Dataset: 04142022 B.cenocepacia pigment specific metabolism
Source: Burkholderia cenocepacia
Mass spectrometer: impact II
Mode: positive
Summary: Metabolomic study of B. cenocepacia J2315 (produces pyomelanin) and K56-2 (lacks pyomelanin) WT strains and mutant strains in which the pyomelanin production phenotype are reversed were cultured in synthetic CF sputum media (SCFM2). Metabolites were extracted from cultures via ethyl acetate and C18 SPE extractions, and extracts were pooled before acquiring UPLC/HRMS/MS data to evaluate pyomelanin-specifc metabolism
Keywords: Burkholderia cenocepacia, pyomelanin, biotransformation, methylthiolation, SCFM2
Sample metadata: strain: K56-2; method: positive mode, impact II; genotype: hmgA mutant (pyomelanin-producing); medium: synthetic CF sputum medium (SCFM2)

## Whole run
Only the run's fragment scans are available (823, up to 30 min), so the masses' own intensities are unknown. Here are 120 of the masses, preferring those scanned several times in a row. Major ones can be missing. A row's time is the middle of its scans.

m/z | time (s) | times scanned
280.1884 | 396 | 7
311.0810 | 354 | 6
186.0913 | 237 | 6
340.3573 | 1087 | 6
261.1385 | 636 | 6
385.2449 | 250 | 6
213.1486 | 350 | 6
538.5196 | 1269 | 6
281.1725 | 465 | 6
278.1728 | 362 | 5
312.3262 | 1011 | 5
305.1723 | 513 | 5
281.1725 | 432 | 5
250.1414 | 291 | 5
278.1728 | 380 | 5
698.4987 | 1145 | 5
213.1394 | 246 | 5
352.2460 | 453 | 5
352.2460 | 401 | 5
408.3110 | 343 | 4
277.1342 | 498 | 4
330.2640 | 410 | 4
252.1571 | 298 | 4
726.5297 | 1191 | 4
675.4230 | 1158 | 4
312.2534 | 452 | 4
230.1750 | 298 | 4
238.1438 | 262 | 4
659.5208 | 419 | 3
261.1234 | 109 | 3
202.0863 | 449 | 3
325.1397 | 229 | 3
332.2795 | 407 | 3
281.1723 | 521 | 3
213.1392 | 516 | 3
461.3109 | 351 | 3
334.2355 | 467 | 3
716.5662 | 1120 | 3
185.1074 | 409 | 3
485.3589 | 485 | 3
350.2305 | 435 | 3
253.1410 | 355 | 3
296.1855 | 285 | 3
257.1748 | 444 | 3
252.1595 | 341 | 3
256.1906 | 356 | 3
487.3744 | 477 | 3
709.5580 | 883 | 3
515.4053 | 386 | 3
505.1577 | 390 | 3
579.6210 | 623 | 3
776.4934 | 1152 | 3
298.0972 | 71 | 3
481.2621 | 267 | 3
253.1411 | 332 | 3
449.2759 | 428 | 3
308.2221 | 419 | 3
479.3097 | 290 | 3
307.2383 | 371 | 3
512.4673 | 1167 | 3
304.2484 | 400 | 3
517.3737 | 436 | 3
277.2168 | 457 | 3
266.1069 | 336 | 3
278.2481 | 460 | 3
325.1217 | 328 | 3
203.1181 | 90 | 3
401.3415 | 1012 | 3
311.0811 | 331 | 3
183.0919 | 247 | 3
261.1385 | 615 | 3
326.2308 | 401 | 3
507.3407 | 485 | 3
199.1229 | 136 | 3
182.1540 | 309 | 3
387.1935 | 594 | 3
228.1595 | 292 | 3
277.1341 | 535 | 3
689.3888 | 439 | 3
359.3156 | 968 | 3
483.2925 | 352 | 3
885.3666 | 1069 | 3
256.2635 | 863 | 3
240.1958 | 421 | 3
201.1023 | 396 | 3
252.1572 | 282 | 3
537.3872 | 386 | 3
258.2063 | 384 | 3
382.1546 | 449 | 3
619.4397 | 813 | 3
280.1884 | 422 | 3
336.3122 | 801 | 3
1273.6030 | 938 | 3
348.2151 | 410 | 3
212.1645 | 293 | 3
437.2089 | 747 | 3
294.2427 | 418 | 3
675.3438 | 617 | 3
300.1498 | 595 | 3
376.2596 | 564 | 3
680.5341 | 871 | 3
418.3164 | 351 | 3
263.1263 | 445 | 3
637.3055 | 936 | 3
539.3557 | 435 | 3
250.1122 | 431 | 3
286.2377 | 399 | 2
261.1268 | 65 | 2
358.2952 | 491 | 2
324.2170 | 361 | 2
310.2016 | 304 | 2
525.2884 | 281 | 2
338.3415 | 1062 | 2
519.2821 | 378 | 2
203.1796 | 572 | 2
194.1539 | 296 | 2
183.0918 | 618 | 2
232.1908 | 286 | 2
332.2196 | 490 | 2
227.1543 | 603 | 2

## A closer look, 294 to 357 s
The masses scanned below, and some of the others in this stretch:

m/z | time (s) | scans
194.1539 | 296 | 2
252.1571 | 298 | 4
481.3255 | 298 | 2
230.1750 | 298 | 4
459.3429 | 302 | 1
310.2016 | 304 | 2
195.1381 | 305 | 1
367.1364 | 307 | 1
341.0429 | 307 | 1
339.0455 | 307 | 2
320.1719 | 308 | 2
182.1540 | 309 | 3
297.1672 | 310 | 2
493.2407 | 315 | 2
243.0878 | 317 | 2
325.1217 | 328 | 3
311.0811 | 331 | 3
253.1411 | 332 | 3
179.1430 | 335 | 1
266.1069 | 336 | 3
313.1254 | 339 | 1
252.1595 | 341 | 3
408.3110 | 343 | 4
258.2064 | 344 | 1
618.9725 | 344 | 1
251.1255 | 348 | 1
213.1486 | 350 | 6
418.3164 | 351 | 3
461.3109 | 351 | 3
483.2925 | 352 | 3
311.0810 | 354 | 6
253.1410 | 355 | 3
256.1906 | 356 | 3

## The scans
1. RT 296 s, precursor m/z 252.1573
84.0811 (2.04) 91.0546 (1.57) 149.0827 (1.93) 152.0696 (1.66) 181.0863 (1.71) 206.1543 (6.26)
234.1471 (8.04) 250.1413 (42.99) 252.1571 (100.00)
Ion formula probably C12H23NNaO3+.

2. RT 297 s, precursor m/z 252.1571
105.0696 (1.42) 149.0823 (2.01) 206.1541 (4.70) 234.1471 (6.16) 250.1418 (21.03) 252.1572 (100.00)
Ion formula probably C12H23NNaO3+.

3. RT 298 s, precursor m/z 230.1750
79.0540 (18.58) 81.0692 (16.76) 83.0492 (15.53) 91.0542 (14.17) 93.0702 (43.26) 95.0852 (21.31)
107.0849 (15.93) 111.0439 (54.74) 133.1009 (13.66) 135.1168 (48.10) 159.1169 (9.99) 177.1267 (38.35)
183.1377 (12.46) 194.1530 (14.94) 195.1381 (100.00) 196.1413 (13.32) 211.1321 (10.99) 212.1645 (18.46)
C12H24NO3+; most likely C12H20O3 as [M+NH4]+. No structure assigned.
Peak assignments: 212.1645 = C12H22NO2+ loss of H2O | 195.1381 = C12H19O2+ loss of H2O + NH3 | 194.1530 = C12H20NO+ loss of 2 H2O | 183.1377 = C11H19O2+ loss of CH5NO | 177.1267 = C12H17O+ loss of 2 H2O + NH3 | 159.1169 = C12H15+ | 135.1168 = C10H15+ | 133.1009 = C10H13+ | 111.0439 = C6H7O2+ | 107.0849 = C8H11+ | 95.0852 = C7H11+ loss of C5H13NO3 | 93.0702 = C7H9+ | 91.0542 = C7H7+ | 83.0492 = C5H7O+ loss of C7H17NO2 | 81.0692 = C6H9+ loss of C6H15NO3 | 79.0540 = C6H7+

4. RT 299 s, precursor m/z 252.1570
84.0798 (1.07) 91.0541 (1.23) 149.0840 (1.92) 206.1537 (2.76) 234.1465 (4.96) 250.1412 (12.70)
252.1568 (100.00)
Ion formula probably C12H23NNaO3+.

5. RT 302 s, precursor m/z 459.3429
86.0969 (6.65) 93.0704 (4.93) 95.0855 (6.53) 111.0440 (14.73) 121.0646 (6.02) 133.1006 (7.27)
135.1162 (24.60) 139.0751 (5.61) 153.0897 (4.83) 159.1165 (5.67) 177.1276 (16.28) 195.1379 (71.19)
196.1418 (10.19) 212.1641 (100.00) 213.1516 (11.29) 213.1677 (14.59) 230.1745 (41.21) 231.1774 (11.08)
Tentative formulas, best first: C24H47N2O6+ 0.64. If C24H47N2O6+: fragments: 230.1745 C12H24NO3+, 212.1641 C12H22NO2+, 195.1379 C12H19O2+, 177.1276 C12H17O+, 159.1165 C12H15+, 139.0751 C8H11O2+, 135.1162 C10H15+, 133.1006 C10H13+, 121.0646 C8H9O+, 111.0440 C6H7O2+, 95.0855 C7H11+, 93.0704 C7H9+, 86.0969 C5H12N+. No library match.

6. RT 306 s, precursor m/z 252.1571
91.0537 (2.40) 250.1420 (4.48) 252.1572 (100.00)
Ion formula probably C12H23NNaO3+. This scan alone may not settle the call.

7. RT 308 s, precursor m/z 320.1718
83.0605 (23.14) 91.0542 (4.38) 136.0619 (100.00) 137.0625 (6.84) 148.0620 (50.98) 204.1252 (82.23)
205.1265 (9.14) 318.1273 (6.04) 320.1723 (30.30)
C15H22N5O3+; most likely C15H21N5O3 as [M+H]+. No structure assigned.
Peak assignments: 320.1723 = C15H22N5O3+ precursor | 148.0620 = C6H6N5+ loss of C9H16O3 | 136.0619 = C5H6N5+ loss of C10H16O3 | 91.0542 = C7H7+ | 83.0605 = C4H7N2+

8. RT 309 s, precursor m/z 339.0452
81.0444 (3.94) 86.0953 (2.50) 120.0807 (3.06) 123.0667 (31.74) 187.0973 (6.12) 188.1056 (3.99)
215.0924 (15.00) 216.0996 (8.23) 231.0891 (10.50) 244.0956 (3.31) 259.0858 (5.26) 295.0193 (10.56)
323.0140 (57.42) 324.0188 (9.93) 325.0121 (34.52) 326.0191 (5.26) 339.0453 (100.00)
[M+H]+ of C13H15BrN4O2, probably Brodimoprim, COc1cc(Cc2cnc(N)nc2N)cc(OC)c1Br. Class: Phenol ethers.
Peak assignments: 339.0453 = C13H16BrN4O2+ precursor | 323.0140 = C12H12BrN4O2+ loss of CH4 | 295.0193 = C11H12BrN4O+ loss of C2H4O | 216.0996 = C11H12N4O+• | 215.0924 = C11H11N4O+ loss of C2H5BrO | 187.0973 = C10H11N4+ loss of C3H5BrO2 | 123.0667 = C5H7N4+ (*Cc1cnc(N)nc1N) | 120.0807 = C8H10N+ | 81.0444 = C4H5N2+
Ranked candidates for C13H15BrN4O2 [M+H]+: Brodimoprim, COc1cc(Cc2cnc(N)nc2N)cc(OC)c1Br (78%) | COc1cc(Cc2cnc(N)nc2N)cc(Br)c1OC (12%) | none of these (10%)

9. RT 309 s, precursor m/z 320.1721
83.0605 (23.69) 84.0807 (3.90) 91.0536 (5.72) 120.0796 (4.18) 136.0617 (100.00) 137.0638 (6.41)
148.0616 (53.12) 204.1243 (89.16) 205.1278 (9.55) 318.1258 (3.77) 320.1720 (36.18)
C15H22N5O3+; most likely C15H21N5O3 as [M+H]+. No structure assigned.
Peak assignments: 320.1720 = C15H22N5O3+ precursor | 204.1243 = C10H14N5+ loss of C5H8O3 | 148.0616 = C6H6N5+ loss of C9H16O3 | 136.0617 = C5H6N5+ loss of C10H16O3 | 91.0536 = C7H7+ | 83.0605 = C4H7N2+

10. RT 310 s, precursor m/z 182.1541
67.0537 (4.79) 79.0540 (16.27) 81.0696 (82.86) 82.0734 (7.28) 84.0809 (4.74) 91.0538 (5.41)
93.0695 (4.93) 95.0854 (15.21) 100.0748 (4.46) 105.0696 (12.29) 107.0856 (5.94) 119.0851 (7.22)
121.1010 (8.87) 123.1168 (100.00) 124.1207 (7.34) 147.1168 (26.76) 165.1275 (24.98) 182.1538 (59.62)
Composition C11H20NO+; not identified further.
Peak assignments: 182.1538 = C11H20NO+ precursor | 165.1275 = C11H17O+ loss of NH3 | 147.1168 = C11H15+ loss of H2O + NH3 | 123.1168 = C9H15+ loss of C2H5NO | 121.1010 = C9H13+ loss of C2H7NO | 119.0851 = C9H11+ | 107.0856 = C8H11+ loss of C3H9NO | 105.0696 = C8H9+ | 100.0748 = C5H10NO+ loss of C6H10 | 95.0854 = C7H11+ loss of C4H9NO | 93.0695 = C7H9+ loss of C4H11NO | 91.0538 = C7H7+ | 84.0809 = C5H10N+ loss of C6H10O | 81.0696 = C6H9+ loss of C5H11NO | 79.0540 = C6H7+ loss of C5H13NO | 67.0537 = C5H7+ loss of C6H13NO

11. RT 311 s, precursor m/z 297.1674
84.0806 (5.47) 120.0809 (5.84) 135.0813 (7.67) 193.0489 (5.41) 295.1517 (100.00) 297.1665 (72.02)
Low-mass fragments fit 120.0809 C8H10N+, 84.0806 C5H10N+. Tentative formulas, best first: C20H25S+ 0.17. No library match.

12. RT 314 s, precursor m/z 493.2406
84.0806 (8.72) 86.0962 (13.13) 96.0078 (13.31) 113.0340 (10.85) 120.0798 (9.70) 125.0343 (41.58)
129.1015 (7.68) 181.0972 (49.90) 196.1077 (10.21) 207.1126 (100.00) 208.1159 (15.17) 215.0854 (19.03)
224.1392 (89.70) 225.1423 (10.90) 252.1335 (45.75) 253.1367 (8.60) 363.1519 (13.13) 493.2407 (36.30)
Ion formula probably C22H33N6O7+.
Peak assignments: 493.2407 = C22H33N6O7+ precursor | 252.1335 = C12H18N3O3+ | 224.1392 = C11H18N3O2+ | 215.0854 = C17H11+ | 207.1126 = C11H15N2O2+ | 196.1077 = C9H14N3O2+ | 181.0972 = C9H13N2O2+ | 129.1015 = C6H13N2O+ | 125.0343 = C5H5N2O2+ | 120.0798 = C8H10N+ | 113.0340 = C4H5N2O2+ | 96.0078 = C4H2NO2+ | 86.0962 = C5H12N+ | 84.0806 = C5H10N+

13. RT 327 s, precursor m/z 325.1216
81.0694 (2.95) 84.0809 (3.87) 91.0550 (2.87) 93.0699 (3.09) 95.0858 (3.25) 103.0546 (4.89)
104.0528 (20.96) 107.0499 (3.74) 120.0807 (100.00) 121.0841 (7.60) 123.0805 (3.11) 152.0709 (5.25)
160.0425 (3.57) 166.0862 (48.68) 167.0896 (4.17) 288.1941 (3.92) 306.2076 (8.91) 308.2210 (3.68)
Likely N-formylmethionylphenylalanine, CSCCC(NC=O)C(=O)NC(Cc1ccccc1)C(=O)O or a close isomer (C15H20N2O4S, [M+H]+). Class: Carboxylic acids and derivatives.
Peak assignments: 166.0862 = C9H12NO2+ loss of C6H9NO2S | 152.0709 = C8H10NO2+ loss of C7H11NO2S | 120.0807 = C8H10N+ | 104.0528 = C4H10NS+ | 103.0546 = C8H7+

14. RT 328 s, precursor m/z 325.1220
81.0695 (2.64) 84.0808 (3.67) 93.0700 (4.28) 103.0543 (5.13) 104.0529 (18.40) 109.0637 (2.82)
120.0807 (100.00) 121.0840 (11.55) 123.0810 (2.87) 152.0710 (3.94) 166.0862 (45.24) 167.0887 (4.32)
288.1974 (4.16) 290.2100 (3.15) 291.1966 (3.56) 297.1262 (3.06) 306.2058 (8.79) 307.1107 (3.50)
Likely N-formylmethionylphenylalanine, CSCCC(NC=O)C(=O)NC(Cc1ccccc1)C(=O)O or a close isomer (C15H20N2O4S, [M+H]+). Class: Carboxylic acids and derivatives.
Peak assignments: 166.0862 = C9H12NO2+ loss of C6H9NO2S | 120.0807 = C8H10N+ | 104.0529 = C4H10NS+ | 103.0543 = C8H7+ | 93.0700 = C7H9+

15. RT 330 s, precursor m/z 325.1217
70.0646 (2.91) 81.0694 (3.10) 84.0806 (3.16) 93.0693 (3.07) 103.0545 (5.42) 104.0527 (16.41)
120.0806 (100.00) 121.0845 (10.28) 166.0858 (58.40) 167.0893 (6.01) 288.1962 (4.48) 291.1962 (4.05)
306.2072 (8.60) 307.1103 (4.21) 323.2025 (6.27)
Likely N-formylmethionylphenylalanine, CSCCC(NC=O)C(=O)NC(Cc1ccccc1)C(=O)O or a close isomer (C15H20N2O4S, [M+H]+). Class: Carboxylic acids and derivatives.
Peak assignments: 307.1103 = C15H19N2O3S+ loss of H2O | 166.0858 = C9H12NO2+ loss of C6H9NO2S | 120.0806 = C8H10N+ | 104.0527 = C4H10NS+ | 103.0545 = C8H7+

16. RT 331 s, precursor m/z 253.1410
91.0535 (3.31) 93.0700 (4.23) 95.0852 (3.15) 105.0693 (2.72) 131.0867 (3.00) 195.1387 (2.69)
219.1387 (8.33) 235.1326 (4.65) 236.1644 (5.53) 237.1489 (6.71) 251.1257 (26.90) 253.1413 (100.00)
C12H22NaO4+; most likely C12H22O4 as [M+Na]+. No structure assigned.

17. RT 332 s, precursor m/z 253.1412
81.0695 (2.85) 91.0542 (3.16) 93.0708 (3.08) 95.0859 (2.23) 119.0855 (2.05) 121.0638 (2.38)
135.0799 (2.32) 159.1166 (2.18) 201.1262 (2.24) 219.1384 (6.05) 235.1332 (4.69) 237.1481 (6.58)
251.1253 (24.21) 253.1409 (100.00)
C12H22NaO4+; most likely C12H22O4 as [M+Na]+. No structure assigned.

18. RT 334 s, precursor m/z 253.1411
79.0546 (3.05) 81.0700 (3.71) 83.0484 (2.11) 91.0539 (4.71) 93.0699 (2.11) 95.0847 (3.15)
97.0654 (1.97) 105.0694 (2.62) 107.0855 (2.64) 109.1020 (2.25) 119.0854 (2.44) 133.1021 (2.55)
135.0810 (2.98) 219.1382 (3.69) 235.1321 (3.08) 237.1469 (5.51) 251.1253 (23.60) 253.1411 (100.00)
C12H22NaO4+; most likely C12H22O4 as [M+Na]+. No structure assigned.

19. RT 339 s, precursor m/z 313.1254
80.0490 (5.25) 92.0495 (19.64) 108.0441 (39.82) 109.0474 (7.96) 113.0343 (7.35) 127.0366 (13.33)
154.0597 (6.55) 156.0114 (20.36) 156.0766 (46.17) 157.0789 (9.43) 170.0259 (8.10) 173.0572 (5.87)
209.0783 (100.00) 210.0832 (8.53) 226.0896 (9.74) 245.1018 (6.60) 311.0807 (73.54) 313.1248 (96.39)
Low-mass fragments fit 156.0766 C6H10N3O2+, 113.0343 C4H5N2O2+, 108.0441 C6H6NO+, 92.0495 C6H6N+, 80.0490 C5H6N+. No formula scored well. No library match.

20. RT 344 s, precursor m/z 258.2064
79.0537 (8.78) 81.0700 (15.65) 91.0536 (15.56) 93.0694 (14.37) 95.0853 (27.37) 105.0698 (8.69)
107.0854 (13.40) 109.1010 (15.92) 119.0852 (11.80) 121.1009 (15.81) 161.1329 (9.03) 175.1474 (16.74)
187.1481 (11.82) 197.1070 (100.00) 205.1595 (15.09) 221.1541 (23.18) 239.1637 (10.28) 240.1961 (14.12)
Ion formula probably C14H28NO3+.
Peak assignments: 240.1961 = C14H26NO2+ loss of H2O | 205.1595 = C14H21O+ loss of 2 H2O + NH3 | 187.1481 = C14H19+ | 175.1474 = C13H19+ | 161.1329 = C12H17+ | 121.1009 = C9H13+ | 119.0852 = C9H11+ | 109.1010 = C8H13+ loss of C6H15NO3 | 107.0854 = C8H11+ | 105.0698 = C8H9+ | 95.0853 = C7H11+ loss of C7H17NO3 | 93.0694 = C7H9+ | 91.0536 = C7H7+ | 81.0700 = C6H9+ loss of C8H19NO3 | 79.0537 = C6H7+

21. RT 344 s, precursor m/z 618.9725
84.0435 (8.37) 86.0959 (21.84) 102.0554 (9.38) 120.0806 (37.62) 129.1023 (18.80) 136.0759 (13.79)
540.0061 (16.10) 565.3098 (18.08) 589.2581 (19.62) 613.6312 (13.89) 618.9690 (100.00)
Low-mass fragments fit 136.0759 C8H10NO+, 129.1023 C6H13N2O+, 120.0806 C8H10N+, 102.0554 C4H8NO2+, 86.0959 C5H12N+. Possible markers: 136.0759 (tyrosine immonium), 120.0806 (phenylalanine immonium), 86.0959 (leucine or isoleucine immonium). No formula scored well. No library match.

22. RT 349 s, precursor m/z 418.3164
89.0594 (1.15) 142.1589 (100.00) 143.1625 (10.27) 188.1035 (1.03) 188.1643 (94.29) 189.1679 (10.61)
Tentative formulas, best first: C22H44NO6+ 0.75. If C22H44NO6+: fragment formulas: 188.1643 C10H22NO2+, 142.1589 C9H20N+. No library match.

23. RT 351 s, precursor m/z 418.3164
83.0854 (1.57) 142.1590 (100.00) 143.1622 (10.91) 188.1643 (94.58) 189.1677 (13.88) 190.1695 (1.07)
Tentative formulas, best first: C22H44NO6+ 0.61. If C22H44NO6+: fragments: 188.1643 C10H22NO2+, 142.1590 C9H20N+. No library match.

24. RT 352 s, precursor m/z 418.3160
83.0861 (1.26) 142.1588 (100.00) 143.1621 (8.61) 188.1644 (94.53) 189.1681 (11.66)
Tentative formulas, best first: C22H44NO6+ 0.60. If C22H44NO6+: peaks explained: 188.1644 C10H22NO2+, 142.1588 C9H20N+. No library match.

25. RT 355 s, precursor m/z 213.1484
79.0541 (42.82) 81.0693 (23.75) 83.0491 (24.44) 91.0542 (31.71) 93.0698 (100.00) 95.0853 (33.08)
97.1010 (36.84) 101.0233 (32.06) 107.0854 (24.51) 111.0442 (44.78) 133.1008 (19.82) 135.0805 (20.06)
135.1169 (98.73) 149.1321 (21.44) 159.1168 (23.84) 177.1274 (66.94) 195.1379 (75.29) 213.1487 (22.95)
Composition C12H21O3+; not identified further.
Peak assignments: 213.1487 = C12H21O3+ precursor | 195.1379 = C12H19O2+ loss of H2O | 177.1274 = C12H17O+ loss of 2 H2O | 159.1168 = C12H15+ loss of 3 H2O | 149.1321 = C11H17+ loss of CH2O2 + H2O | 135.1169 = C10H15+ loss of C2H6O3 | 135.0805 = C9H11O+ | 133.1008 = C10H13+ | 111.0442 = C6H7O2+ loss of C6H14O | 107.0854 = C8H11+ loss of C4H10O3 | 101.0233 = C4H5O3+ loss of C8H16 | 97.1010 = C7H13+ loss of C5H8O3 | 95.0853 = C7H11+ loss of C5H10O3 | 93.0698 = C7H9+ loss of C5H12O3 | 91.0542 = C7H7+ | 83.0491 = C5H7O+ loss of C7H14O2 | 81.0693 = C6H9+ loss of C6H12O3 | 79.0541 = C6H7+ loss of C6H14O3

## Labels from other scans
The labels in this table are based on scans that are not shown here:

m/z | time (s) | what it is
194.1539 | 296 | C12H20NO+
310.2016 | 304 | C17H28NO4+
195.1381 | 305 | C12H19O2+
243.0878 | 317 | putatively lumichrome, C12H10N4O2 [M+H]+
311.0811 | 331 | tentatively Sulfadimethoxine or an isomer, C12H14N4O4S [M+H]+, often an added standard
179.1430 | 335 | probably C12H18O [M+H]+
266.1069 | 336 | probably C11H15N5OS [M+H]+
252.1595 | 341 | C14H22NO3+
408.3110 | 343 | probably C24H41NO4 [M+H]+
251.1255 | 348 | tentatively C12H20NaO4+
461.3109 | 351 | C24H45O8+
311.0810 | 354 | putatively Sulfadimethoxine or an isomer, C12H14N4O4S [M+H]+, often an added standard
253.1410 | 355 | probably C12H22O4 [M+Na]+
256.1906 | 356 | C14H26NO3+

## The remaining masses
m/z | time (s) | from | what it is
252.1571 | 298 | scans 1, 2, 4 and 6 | tentatively C12H23NNaO3+
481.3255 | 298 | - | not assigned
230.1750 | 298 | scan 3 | probably C12H20O3 [M+NH4]+
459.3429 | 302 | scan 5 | not assigned
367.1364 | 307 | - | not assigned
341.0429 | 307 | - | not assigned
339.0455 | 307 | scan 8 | likely Brodimoprim, C13H15BrN4O2 [M+H]+
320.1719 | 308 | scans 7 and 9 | probably C15H21N5O3 [M+H]+
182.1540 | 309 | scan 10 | C11H20NO+
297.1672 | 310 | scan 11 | not assigned
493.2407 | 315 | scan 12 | tentatively C22H33N6O7+
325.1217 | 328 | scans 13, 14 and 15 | likely N-formylmethionylphenylalanine or an isomer, C15H20N2O4S [M+H]+
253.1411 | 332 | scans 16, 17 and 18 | probably C12H22O4 [M+Na]+
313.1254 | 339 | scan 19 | not assigned
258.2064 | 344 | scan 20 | tentatively C14H28NO3+
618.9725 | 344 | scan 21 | not assigned
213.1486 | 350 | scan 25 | C12H21O3+
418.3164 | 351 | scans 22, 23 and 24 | not assigned
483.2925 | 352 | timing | probably [2M+Na]+ of the molecule that gives 253.1410 (C12H22O4)

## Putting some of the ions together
- At 355 s, 2 masses probably come from one molecule, C12H22O4: 253.1410 [M+Na]+ and 483.2925 [2M+Na]+.